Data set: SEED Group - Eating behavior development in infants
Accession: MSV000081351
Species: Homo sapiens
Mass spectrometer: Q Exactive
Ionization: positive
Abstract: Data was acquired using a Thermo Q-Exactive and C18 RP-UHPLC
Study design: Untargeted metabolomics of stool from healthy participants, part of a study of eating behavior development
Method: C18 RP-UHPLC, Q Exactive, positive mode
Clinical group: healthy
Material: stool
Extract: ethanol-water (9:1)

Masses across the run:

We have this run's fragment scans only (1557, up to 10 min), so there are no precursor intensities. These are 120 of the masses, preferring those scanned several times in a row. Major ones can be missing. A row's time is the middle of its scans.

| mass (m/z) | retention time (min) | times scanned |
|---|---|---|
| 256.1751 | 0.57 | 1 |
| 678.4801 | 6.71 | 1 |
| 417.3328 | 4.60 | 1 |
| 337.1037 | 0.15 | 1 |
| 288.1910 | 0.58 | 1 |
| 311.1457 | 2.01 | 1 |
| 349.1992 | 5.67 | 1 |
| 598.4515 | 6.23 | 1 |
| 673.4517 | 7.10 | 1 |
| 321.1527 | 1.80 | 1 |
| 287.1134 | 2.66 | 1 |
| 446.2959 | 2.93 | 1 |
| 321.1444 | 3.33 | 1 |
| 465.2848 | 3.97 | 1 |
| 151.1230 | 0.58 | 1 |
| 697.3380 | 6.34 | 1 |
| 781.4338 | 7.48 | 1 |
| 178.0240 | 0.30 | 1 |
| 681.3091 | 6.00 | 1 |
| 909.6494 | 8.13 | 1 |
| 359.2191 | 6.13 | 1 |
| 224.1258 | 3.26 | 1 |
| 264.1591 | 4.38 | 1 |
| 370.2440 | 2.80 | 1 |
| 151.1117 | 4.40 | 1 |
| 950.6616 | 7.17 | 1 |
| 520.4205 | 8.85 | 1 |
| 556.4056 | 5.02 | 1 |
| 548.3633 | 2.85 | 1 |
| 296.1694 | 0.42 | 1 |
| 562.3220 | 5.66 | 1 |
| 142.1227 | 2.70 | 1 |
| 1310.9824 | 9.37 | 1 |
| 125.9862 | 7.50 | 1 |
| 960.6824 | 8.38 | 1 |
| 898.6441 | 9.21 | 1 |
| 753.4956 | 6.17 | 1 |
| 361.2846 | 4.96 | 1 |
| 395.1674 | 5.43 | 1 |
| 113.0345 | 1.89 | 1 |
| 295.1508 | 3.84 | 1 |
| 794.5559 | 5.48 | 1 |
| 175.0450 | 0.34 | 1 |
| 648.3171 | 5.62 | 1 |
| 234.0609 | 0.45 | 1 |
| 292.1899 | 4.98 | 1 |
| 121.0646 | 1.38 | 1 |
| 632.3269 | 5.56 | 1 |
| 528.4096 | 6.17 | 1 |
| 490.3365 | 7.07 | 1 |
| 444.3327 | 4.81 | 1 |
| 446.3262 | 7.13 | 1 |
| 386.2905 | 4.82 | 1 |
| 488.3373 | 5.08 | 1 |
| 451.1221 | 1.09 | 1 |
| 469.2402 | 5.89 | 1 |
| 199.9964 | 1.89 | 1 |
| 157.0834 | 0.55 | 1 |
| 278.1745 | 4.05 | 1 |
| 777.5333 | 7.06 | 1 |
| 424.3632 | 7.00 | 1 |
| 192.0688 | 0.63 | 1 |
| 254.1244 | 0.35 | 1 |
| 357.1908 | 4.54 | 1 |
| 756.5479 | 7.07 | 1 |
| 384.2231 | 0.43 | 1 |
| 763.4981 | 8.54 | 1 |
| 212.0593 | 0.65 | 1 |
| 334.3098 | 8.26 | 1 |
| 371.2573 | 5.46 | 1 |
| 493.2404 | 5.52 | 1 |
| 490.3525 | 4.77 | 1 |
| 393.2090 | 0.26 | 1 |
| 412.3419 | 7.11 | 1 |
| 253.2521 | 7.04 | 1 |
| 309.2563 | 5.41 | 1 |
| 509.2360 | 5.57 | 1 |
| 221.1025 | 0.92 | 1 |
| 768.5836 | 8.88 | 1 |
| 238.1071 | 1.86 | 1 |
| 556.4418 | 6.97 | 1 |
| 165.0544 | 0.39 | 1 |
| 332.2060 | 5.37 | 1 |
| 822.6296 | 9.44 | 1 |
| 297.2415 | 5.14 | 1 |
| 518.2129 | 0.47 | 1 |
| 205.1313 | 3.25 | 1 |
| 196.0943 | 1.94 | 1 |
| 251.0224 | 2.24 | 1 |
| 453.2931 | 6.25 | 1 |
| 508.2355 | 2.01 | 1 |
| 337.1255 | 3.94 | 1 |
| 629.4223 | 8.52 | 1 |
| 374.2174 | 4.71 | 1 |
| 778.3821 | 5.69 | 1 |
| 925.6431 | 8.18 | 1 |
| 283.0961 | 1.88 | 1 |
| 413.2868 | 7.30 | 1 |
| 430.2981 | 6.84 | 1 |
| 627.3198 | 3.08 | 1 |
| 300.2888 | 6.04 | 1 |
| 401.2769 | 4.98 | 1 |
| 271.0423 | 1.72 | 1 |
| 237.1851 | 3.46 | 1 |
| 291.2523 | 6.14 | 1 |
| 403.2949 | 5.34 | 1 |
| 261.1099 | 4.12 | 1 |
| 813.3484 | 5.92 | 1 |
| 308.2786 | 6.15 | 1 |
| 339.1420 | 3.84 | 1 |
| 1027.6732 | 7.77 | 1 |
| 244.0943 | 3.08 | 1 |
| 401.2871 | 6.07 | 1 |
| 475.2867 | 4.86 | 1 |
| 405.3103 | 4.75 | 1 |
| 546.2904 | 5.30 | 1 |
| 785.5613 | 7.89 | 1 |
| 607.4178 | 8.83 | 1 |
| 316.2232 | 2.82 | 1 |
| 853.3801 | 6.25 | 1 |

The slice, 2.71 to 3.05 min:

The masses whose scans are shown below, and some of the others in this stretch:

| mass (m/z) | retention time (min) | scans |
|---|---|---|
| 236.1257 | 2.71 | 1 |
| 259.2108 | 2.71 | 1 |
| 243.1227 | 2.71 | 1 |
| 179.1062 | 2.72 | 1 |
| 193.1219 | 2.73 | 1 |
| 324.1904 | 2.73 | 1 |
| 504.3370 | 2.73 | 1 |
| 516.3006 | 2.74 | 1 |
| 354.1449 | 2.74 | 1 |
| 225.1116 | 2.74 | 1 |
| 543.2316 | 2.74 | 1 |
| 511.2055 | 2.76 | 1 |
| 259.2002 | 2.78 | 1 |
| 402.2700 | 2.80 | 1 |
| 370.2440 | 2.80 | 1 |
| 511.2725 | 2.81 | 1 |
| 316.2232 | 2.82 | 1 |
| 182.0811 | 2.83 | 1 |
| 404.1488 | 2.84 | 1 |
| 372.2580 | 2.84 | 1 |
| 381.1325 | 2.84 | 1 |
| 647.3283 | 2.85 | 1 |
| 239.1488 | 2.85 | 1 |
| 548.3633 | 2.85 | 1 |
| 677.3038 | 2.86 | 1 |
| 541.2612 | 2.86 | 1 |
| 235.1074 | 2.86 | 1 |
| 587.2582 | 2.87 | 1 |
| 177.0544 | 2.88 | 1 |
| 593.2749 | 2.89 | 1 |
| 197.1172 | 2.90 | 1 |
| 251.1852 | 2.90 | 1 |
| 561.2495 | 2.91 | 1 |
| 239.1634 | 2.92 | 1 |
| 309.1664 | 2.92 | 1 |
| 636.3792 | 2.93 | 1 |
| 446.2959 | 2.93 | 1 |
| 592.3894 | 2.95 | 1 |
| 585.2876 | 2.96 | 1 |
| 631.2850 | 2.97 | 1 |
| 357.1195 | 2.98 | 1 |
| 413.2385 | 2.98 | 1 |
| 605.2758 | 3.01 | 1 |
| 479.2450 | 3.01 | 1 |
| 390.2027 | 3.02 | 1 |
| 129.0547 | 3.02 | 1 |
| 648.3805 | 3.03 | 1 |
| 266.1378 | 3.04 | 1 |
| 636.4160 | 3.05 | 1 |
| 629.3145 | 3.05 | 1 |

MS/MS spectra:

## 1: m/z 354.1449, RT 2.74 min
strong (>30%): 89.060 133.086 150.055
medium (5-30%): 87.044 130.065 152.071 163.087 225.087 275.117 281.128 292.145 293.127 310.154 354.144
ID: C19H20N3O4+; most likely C19H19N3O4 as [M+H]+. No structure assigned. (p = 0.76).
Peaks:
- 87.044: C4H7O2+
- 130.065: C9H8N+
- 150.055: C8H8NO2+
- 152.071: C8H10NO2+
- 163.087: C9H11N2O+
- 225.087: C10H13N2O4+
- 275.117: C18H15N2O+ (CH5NO3 lost)
- 281.128: C17H17N2O2+ (C2H3NO2 lost)
- 292.145: C18H18N3O+ (CH2O3 lost)
- 293.127: C18H17N2O2+ (CH3NO2 lost)
- 310.154: C18H20N3O2+ (CO2 lost)
- 354.144: C19H20N3O4+ precursor
Possible structures for C19H19N3O4 [M+H]+ (probability):
- Cc1ncc(CO)c(C2NC(C(=O)O)Cc3c2[nH]c2ccccc32)c1O: 43%
- Cc1ncc(CO)c(C=NC(Cc2c[nH]c3ccccc23)C(=O)O)c1O: 6%
- O=C(O)C1=CC(=CC=NC(Cc2c[nH]c3ccccc23)C(=O)O)CCN1: 6%
- other: 45%

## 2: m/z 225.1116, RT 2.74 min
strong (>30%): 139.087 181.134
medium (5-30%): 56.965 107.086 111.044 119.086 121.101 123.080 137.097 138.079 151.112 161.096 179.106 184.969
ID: Tentative composition C12H17O4+.

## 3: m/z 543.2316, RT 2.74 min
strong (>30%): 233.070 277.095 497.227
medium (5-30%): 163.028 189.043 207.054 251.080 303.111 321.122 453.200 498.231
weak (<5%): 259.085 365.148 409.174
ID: Tentative composition C26H36N2NaO9+. Another ion of the same compound would help confirm this. (p = 0.67).
Peaks:
- 233.070: C13H10N2NaO+
- 251.080: C13H12N2NaO2+
- 277.095: C15H14N2NaO2+
- 303.111: C17H16N2NaO2+
- 321.122: C17H18N2NaO3+
- 497.227: C25H34N2NaO7+ (CH2O2 lost)

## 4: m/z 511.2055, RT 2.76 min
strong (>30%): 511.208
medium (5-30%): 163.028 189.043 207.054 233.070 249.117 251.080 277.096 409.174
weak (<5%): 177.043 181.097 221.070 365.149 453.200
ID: Neutral losses: C6H10O4 to 365.149.

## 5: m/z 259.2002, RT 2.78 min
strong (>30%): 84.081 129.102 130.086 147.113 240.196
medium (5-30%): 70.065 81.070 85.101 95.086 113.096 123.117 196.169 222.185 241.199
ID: Tentative composition C13H27N2O3+. (p = 0.59). Class: Carboxylic acids and derivatives.
Peaks:
- 70.065: C4H8N+
- 81.070: C6H9+
- 84.081: C5H10N+
- 85.101: C6H13+
- 95.086: C7H11+
- 113.096: C7H13O+
- 123.117: C9H15+
- 129.102: C6H13N2O+
- 130.086: C6H12NO2+
- 147.113: C6H15N2O2+
- 196.169: C12H22NO+ (CH5NO2 lost)
Possible structures for C13H26N2O3 [M+H]+ (probability):
- 2-amino-6-(heptanoylamino)hexanoic acid, CCCCCCC(=O)NCCCCC(N)C(=O)O (in silico): 11%
- 6-amino-2-(heptanoylamino)hexanoic acid, CCCCCCC(=O)NC(CCCCN)C(=O)O (in silico): 3%
- other: 86%

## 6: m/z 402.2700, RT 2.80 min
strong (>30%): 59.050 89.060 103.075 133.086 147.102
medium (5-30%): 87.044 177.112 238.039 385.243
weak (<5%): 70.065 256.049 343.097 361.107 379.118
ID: [M+NH4]+ of C17H36O9; best candidate, uncertain: COCCOCCOCCOCCOCCOCCOCCOCCO. (p = 0.70). Class: Organooxygen compounds.
Peaks:
- 59.050: C3H7O+
- 87.044: C4H7O2+
- 89.060: C4H9O2+
- 103.075: C5H11O2+
- 147.102: C7H15O3+
- 177.112: C8H17O4+
- 385.243: C17H37O9+ (NH3 lost)
Possible structures for C17H36O9 [M+NH4]+ (probability):
- COCCOCCOCCOCCOCCOCCOCCOCCO: 70%
- other: 30%

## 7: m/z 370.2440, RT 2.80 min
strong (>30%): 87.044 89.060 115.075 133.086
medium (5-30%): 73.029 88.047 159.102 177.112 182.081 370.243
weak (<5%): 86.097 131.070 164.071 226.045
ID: C16H36NO8+; most likely C16H32O8 as [M+NH4]+. No structure assigned. (p = 0.99).
Peaks:
- 73.029: C3H5O2+
- 87.044: C4H7O2+
- 89.060: C4H9O2+
- 115.075: C6H11O2+
- 159.102: C8H15O3+
- 164.071: C9H10NO2+
- 177.112: C8H17O4+
- 182.081: C9H12NO3+
- 370.243: C16H36NO8+ precursor

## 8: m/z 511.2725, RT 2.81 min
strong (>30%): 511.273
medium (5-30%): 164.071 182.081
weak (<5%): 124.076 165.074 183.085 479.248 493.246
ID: Ion formula C21H44NaO12+; adduct and structure open. Another ion of the same compound would help confirm this.

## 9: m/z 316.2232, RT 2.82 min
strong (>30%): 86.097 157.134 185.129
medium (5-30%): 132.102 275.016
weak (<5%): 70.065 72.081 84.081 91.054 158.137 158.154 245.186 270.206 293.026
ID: C15H30N3O4+; most likely C15H29N3O4 as [M+H]+. No structure assigned. (p = 0.98).
Peaks:
- 86.097: C5H12N+
- 91.054: C7H7+
- 132.102: C6H14NO2+
- 157.134: C8H17N2O+
- 158.154: C9H20NO+
- 185.129: C9H17N2O2+
- 245.186: C12H25N2O3+ (C3H5NO lost)
Possible structures for C15H29N3O4 [M+H]+ (probability):
- Ala-Ile-Ile, CCC(C)C(NC(=O)C(NC(=O)C(C)N)C(C)CC)C(=O)O: 8%
- Ala-Ile-Leu, CCC(C)C(NC(=O)C(C)N)C(=O)NC(CC(C)C)C(=O)O: 6%
- Ala-Leu-Ile, CCC(C)C(NC(=O)C(CC(C)C)NC(=O)C(C)N)C(=O)O: 5%
- Ala-Leu-Leu, CC(C)CC(NC(=O)C(CC(C)C)NC(=O)C(C)N)C(=O)O: 3%
- other: 78%

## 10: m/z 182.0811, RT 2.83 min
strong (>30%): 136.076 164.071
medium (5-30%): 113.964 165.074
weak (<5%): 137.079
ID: Ion formula C9H12NO3+; adduct and structure open. (p = 1.00).
Peaks:
- 136.076: C8H10NO+ (CH2O2 lost)
- 164.071: C9H10NO2+ (H2O lost)

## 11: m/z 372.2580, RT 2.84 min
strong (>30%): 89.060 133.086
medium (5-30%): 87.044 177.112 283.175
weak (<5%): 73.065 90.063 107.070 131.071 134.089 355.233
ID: C16H38NO8+; most likely C16H34O8 as [M+NH4]+. No structure assigned. (p = 0.98). Class: Organooxygen compounds.
Peaks:
- 87.044: C4H7O2+
- 89.060: C4H9O2+
- 177.112: C8H17O4+
- 283.175: C12H27O7+ (C4H11NO lost)
- 355.233: C16H35O8+ (NH3 lost)

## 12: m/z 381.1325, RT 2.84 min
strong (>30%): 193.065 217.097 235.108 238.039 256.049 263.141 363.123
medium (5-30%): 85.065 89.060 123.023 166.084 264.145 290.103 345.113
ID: Neutral losses: H2O to 363.123, 2 H2O to 345.113. Small ions: 89.060 C4H9O2+, 85.065 C5H9O+. Possible markers: 89.060 (polyethylene glycol unit). Formula candidates: C14H25N2O8S+ 0.46; C16H22N4O5P+ 0.26.

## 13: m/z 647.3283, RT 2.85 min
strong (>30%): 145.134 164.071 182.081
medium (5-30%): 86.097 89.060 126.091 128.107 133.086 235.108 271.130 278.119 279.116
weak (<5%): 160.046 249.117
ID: Small ions: 145.134 C7H17N2O+, 128.107 C7H14NO+, 126.091 C7H12NO+, 89.060 C4H9O2+, 86.097 C5H12N+.

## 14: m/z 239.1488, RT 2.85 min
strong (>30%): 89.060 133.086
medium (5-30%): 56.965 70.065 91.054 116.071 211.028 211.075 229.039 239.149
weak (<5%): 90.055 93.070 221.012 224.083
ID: Tentatively pentaethylene glycol, OCCOCCOCCOCCOCCO or a related isomer (C10H22O6, [M+H]+). (p = 0.61). Class: Organooxygen compounds.
Peaks:
- 89.060: C4H9O2+
- 91.054: C7H7+
- 93.070: C7H9+
- 239.149: C10H23O6+ precursor
Possible structures for C10H22O6 [M+H]+ (probability):
- pentaethylene glycol, OCCOCCOCCOCCOCCO: 43%
- other: 57%

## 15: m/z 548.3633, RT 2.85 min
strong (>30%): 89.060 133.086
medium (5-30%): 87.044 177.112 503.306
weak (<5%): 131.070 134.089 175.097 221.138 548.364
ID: C24H54NO12+; most likely C24H50O12 as [M+NH4]+. No structure assigned. (p = 0.94). Class: Organooxygen compounds.
Peaks:
- 87.044: C4H7O2+
- 89.060: C4H9O2+
- 177.112: C8H17O4+
- 503.306: C22H47O12+ (C2H7N lost)
- 548.364: C24H54NO12+ precursor
Possible structures for C24H50O12 [M+NH4]+ (probability):
- CCOCCOCCOCCOCCOCCOCCOCCOCCOCCOCCOCCO (in silico): 13%
- other: 87%

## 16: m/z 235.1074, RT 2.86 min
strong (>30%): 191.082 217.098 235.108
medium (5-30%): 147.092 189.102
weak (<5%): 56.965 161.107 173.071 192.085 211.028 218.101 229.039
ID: Ion formula C12H15N2O3+; adduct and structure open. (p = 1.00).
Peaks:
- 147.092: C9H11N2+ (C3H4O3 lost)
- 161.107: C10H13N2+ (C2H2O3 lost)
- 189.102: C11H13N2O+ (CH2O2 lost)
- 191.082: C10H11N2O2+ (C2H4O lost)
- 217.098: C12H13N2O2+ (H2O lost)
- 235.108: C12H15N2O3+ precursor

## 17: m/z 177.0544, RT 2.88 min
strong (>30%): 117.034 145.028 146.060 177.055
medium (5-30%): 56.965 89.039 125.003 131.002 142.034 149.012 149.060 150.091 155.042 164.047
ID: C10H9O3+; most likely C10H8O3 as [M+H]+. No structure assigned. (p = 0.82).
Peaks:
- 89.039: C7H5+ (C3H4O3 lost)
- 117.034: C8H5O+ (C2H4O2 lost)
- 145.028: C9H5O2+ (CH4O lost)
- 149.060: C9H9O2+ (CO lost)
- 164.047: C9H8O3+•
- 177.055: C10H9O3+ precursor

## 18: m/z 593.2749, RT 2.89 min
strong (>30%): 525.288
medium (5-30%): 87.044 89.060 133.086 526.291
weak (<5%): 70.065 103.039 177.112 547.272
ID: Small ions: 89.060 C4H9O2+, 87.044 C4H7O2+. Possible markers: 89.060 (polyethylene glycol unit).

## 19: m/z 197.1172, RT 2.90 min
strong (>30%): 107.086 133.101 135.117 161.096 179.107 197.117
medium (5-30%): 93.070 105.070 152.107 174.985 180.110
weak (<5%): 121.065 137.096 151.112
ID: C11H16O3, seen as [M+H]+. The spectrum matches Loliolide, C12(C)CC(O)CC(C)(C)C1=CC(=O)O2 (MSI level 2). Class: Organoheterocyclic compounds > Benzofurans.
Peaks:
- 93.070: C7H9+
- 105.070: C8H9+ (C3H8O3 lost)
- 107.086: C8H11+ (C3H6O3 lost)
- 121.065: C8H9O+ (C3H8O2 lost)
- 135.117: C10H15+ (CH2O3 lost)
- 137.096: C9H13O+ (C2H4O2 lost)
- 151.112: C10H15O+ (CH2O2 lost)
- 161.096: C11H13O+ (2 H2O lost)
- 179.107: C11H15O2+ (H2O lost)
- 197.117: C11H17O3+ precursor

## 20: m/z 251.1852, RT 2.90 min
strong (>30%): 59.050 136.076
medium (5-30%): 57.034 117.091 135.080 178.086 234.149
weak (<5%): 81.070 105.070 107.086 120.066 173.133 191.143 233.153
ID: C12H27O5+; most likely C12H26O5 as [M+H]+. No structure assigned. (p = 0.95). Class: Organooxygen compounds.
Peaks:
- 57.034: C3H5O+
- 59.050: C3H7O+
- 117.091: C6H13O2+
- 135.080: C9H11O+
Possible structures for C12H26O5 [M+H]+ (probability):
- Tetrapropylene glycol, CC(O)COC(C)COC(C)COC(C)CO: 48%
- CC(O)COCC(C)OC(C)COCC(C)O: 6%
- 3-[3-[3-(3-hydroxypropoxy)propoxy]propoxy]propan-1-ol, OCCCOCCCOCCCOCCCO: 5%
- CC(O)COC(C)COCC(C)OCC(C)O: 3%
- other: 38%

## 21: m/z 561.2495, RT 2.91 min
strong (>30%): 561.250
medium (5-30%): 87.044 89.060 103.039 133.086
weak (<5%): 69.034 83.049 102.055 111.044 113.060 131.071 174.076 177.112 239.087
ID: Small ions: 131.071 C6H11O3+, 113.060 C6H9O2+, 111.044 C6H7O2+, 103.039 C4H7O3+, 102.055 C4H8NO2+, 89.060 C4H9O2+, 87.044 C4H7O2+, 83.049 C5H7O+, 69.034 C4H5O+. Possible markers: 89.060 (polyethylene glycol unit). Formula candidates: C21H41N2O15+ 0.41.

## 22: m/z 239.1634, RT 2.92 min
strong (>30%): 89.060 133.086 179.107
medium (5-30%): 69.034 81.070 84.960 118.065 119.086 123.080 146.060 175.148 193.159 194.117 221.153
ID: Ion formula C14H23O3+; adduct and structure open. (p = 0.96).
Peaks:
- 69.034: C4H5O+
- 81.070: C6H9+
- 119.086: C9H11+
- 123.080: C8H11O+
- 175.148: C13H19+ (CH2O2 + H2O lost)
- 179.107: C11H15O2+ (C3H8O lost)
- 193.159: C13H21O+ (CH2O2 lost)
- 221.153: C14H21O2+ (H2O lost)

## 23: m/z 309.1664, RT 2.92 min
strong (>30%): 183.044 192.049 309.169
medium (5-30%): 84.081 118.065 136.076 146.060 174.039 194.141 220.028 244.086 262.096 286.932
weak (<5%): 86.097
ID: Tentative composition C15H26NaO5+. Another ion of the same compound would help confirm this. Some main peaks are unassigned, so the spectrum may be mixed.

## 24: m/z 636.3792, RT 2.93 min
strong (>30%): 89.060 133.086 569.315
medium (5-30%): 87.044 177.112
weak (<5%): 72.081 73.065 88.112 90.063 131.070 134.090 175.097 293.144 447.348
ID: C27H58NO15+; most likely C27H54O15 as [M+NH4]+. No structure assigned. (p = 0.93). Class: Carboxylic acids and derivatives.
Peaks:
- 87.044: C4H7O2+
- 89.060: C4H9O2+
- 177.112: C8H17O4+
- 569.315: C26H49O13+
Possible structures for C27H54O15 [M+NH4]+ (probability):
- O=C(O)CCOCCOCCOCCOCCOCCOCCOCCOCCOCCOCCOCCOCCO: 18%
- COC(=O)COCCOCCOCCOCCOCCOCCOCCOCCOCCOCCOCCOCCO: 13%
- O=COCCOCCOCCOCCOCCOCCOCCOCCOCCOCCOCCOCCOCCO (in silico): 5%
- other: 64%

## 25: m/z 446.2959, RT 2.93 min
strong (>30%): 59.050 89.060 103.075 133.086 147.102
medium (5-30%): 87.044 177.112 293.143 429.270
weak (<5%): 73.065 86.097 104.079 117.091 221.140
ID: [M+NH4]+ of C19H40O10, probably nonaethylene glycol monomethyl ether, COCCOCCOCCOCCOCCOCCOCCOCCOCCO. (p = 0.74). Class: Organooxygen compounds.
Peaks:
- 59.050: C3H7O+
- 87.044: C4H7O2+
- 89.060: C4H9O2+
- 103.075: C5H11O2+ (piece *CCOCCOC)
- 147.102: C7H15O3+ (piece *CCOCCOCCOC)
- 177.112: C8H17O4+
- 429.270: C19H41O10+ (NH3 lost)
Possible structures for C19H40O10 [M+NH4]+ (probability):
- nonaethylene glycol monomethyl ether, COCCOCCOCCOCCOCCOCCOCCOCCOCCO: 74%
- other: 26%

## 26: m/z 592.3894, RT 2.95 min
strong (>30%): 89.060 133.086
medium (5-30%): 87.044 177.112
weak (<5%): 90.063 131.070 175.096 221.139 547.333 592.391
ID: C26H58NO13+; most likely C26H54O13 as [M+NH4]+. No structure assigned. (p = 0.77). Class: Organooxygen compounds.
Peaks:
- 87.044: C4H7O2+
- 89.060: C4H9O2+
- 177.112: C8H17O4+
- 592.391: C26H58NO13+ precursor
Possible structures for C26H54O13 [M+NH4]+ (probability):
- CCOCCOCCOCCOCCOCCOCCOCCOCCOCCOCCOCCOCCO: 43%
- OCCOCCOCCOCCOCCOCCCCOCCOCCOCCOCCOCCOCCO: 5%
- other: 52%

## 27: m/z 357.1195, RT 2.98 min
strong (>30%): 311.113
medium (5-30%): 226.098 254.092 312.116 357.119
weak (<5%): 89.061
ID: Tentative composition C17H17N4O5+. (p = 0.51).
Peaks:
- 226.098: C13H12N3O+
- 254.092: C14H12N3O2+
- 311.113: C16H15N4O3+ (CH2O2 lost)
- 357.119: C17H17N4O5+ precursor

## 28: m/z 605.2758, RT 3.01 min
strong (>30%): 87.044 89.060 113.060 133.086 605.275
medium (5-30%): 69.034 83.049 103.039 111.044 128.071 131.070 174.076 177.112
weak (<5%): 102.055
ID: Formula candidates: C23H45N2O16+ 0.60. Assuming C23H45N2O16+: fragments: 177.112 C8H17O4+, 174.076 C7H12NO4+, 131.070 C6H11O3+, 128.071 C6H10NO2+, 113.060 C6H9O2+, 111.044 C6H7O2+, 103.039 C4H7O3+, 102.055 C4H8NO2+, 89.060 C4H9O2+, 87.044 C4H7O2+, 83.049 C5H7O+, 69.034 C4H5O+.

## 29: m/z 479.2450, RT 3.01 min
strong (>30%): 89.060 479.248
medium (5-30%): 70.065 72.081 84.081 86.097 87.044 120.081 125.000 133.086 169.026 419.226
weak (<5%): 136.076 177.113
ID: Neutral losses: C2H4O2 to 419.226. Small ions: 136.076 C8H10NO+, 120.081 C8H10N+, 89.060 C4H9O2+, 87.044 C4H7O2+, 86.097 C5H12N+, 84.081 C5H10N+, 72.081 C4H10N+, 70.065 C4H8N+. Possible markers: 120.081 (phenylalanine immonium), 89.060 (polyethylene glycol unit), 86.097 (leucine or isoleucine immonium).

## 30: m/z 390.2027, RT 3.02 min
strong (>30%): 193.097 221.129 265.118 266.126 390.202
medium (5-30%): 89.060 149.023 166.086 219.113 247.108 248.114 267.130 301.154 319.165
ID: Small ions: 89.060 C4H9O2+. Formula candidates: C20H28N3O5+ 0.46.

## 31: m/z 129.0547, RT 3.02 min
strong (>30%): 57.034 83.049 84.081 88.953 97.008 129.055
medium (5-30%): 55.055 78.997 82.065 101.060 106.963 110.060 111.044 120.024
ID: Neutral losses: H2O to 111.044, CO to 101.060, CH2O2 to 83.049, C2H2O3 to 55.055. Small ions: 111.044 C6H7O2+, 101.060 C5H9O2+, 83.049 C5H7O+, 57.034 C3H5O+, 55.055 C4H7+.

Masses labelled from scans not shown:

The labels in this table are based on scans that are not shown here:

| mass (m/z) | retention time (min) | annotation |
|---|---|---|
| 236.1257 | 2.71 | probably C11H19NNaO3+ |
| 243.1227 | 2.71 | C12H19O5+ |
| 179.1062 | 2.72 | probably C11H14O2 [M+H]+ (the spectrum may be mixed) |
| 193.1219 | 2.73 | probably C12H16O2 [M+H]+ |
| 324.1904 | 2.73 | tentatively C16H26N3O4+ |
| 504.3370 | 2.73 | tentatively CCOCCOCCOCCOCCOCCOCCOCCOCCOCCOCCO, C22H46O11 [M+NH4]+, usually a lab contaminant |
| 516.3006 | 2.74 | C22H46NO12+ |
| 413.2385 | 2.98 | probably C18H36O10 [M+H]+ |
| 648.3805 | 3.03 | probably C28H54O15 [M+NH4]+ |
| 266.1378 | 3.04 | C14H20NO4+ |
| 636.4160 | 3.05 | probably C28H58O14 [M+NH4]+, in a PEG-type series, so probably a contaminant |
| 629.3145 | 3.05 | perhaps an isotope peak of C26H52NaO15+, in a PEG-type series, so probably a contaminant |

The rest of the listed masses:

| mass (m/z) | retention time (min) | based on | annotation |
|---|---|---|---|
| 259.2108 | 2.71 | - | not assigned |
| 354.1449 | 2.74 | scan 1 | probably C19H19N3O4 [M+H]+ |
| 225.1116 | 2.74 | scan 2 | tentatively C12H17O4+ |
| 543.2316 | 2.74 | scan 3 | tentatively C26H36N2NaO9+ |
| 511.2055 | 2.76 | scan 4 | not assigned |
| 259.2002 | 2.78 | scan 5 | tentatively C13H27N2O3+ |
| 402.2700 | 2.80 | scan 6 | tentatively COCCOCCOCCOCCOCCOCCOCCOCCO, C17H36O9 [M+NH4]+, usually a lab contaminant |
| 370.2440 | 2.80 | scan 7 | probably C16H32O8 [M+NH4]+ |
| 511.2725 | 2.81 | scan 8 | probably C21H44NaO12+ |
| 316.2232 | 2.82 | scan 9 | probably C15H29N3O4 [M+H]+ |
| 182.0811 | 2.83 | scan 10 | C9H12NO3+ |
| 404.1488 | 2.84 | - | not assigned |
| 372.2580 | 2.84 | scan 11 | probably C16H34O8 [M+NH4]+, in a PEG-type series, so probably a contaminant |
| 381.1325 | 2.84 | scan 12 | not assigned |
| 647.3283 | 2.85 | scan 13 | not assigned |
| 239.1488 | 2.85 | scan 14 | tentatively pentaethylene glycol or an isomer, C10H22O6 [M+H]+, usually a lab contaminant |
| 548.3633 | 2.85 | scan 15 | probably C24H50O12 [M+NH4]+, in a PEG-type series, so probably a contaminant |
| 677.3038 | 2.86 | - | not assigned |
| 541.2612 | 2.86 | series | likely an ethoxylated polymer, in a series with steps of C2H4O |
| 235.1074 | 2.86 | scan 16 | C12H15N2O3+ |
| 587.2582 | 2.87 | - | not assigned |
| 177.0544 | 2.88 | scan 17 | probably C10H8O3 [M+H]+ |
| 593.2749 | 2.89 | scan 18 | not assigned |
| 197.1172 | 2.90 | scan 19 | putatively Loliolide, C11H16O3 [M+H]+ |
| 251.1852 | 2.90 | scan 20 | probably C12H26O5 [M+H]+ |
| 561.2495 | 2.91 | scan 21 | not assigned |
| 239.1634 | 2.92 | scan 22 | C14H23O3+ |
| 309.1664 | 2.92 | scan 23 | tentatively C15H26NaO5+ (the spectrum may be mixed) |
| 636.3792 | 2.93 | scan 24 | probably C27H54O15 [M+NH4]+ |
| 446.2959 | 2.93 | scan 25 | likely nonaethylene glycol monomethyl ether, C19H40O10 [M+NH4]+, usually a lab contaminant |
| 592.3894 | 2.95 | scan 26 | probably C26H54O13 [M+NH4]+, in a PEG-type series, so probably a contaminant |
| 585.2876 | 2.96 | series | likely an ethoxylated polymer, in a series with steps of C2H4O |
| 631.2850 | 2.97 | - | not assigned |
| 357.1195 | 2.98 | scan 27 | tentatively C17H17N4O5+ |
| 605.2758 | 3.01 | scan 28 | not assigned |
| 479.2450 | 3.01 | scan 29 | not assigned |
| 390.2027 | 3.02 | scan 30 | not assigned |
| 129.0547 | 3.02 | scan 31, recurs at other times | not assigned (perhaps background, or a peak's tail) |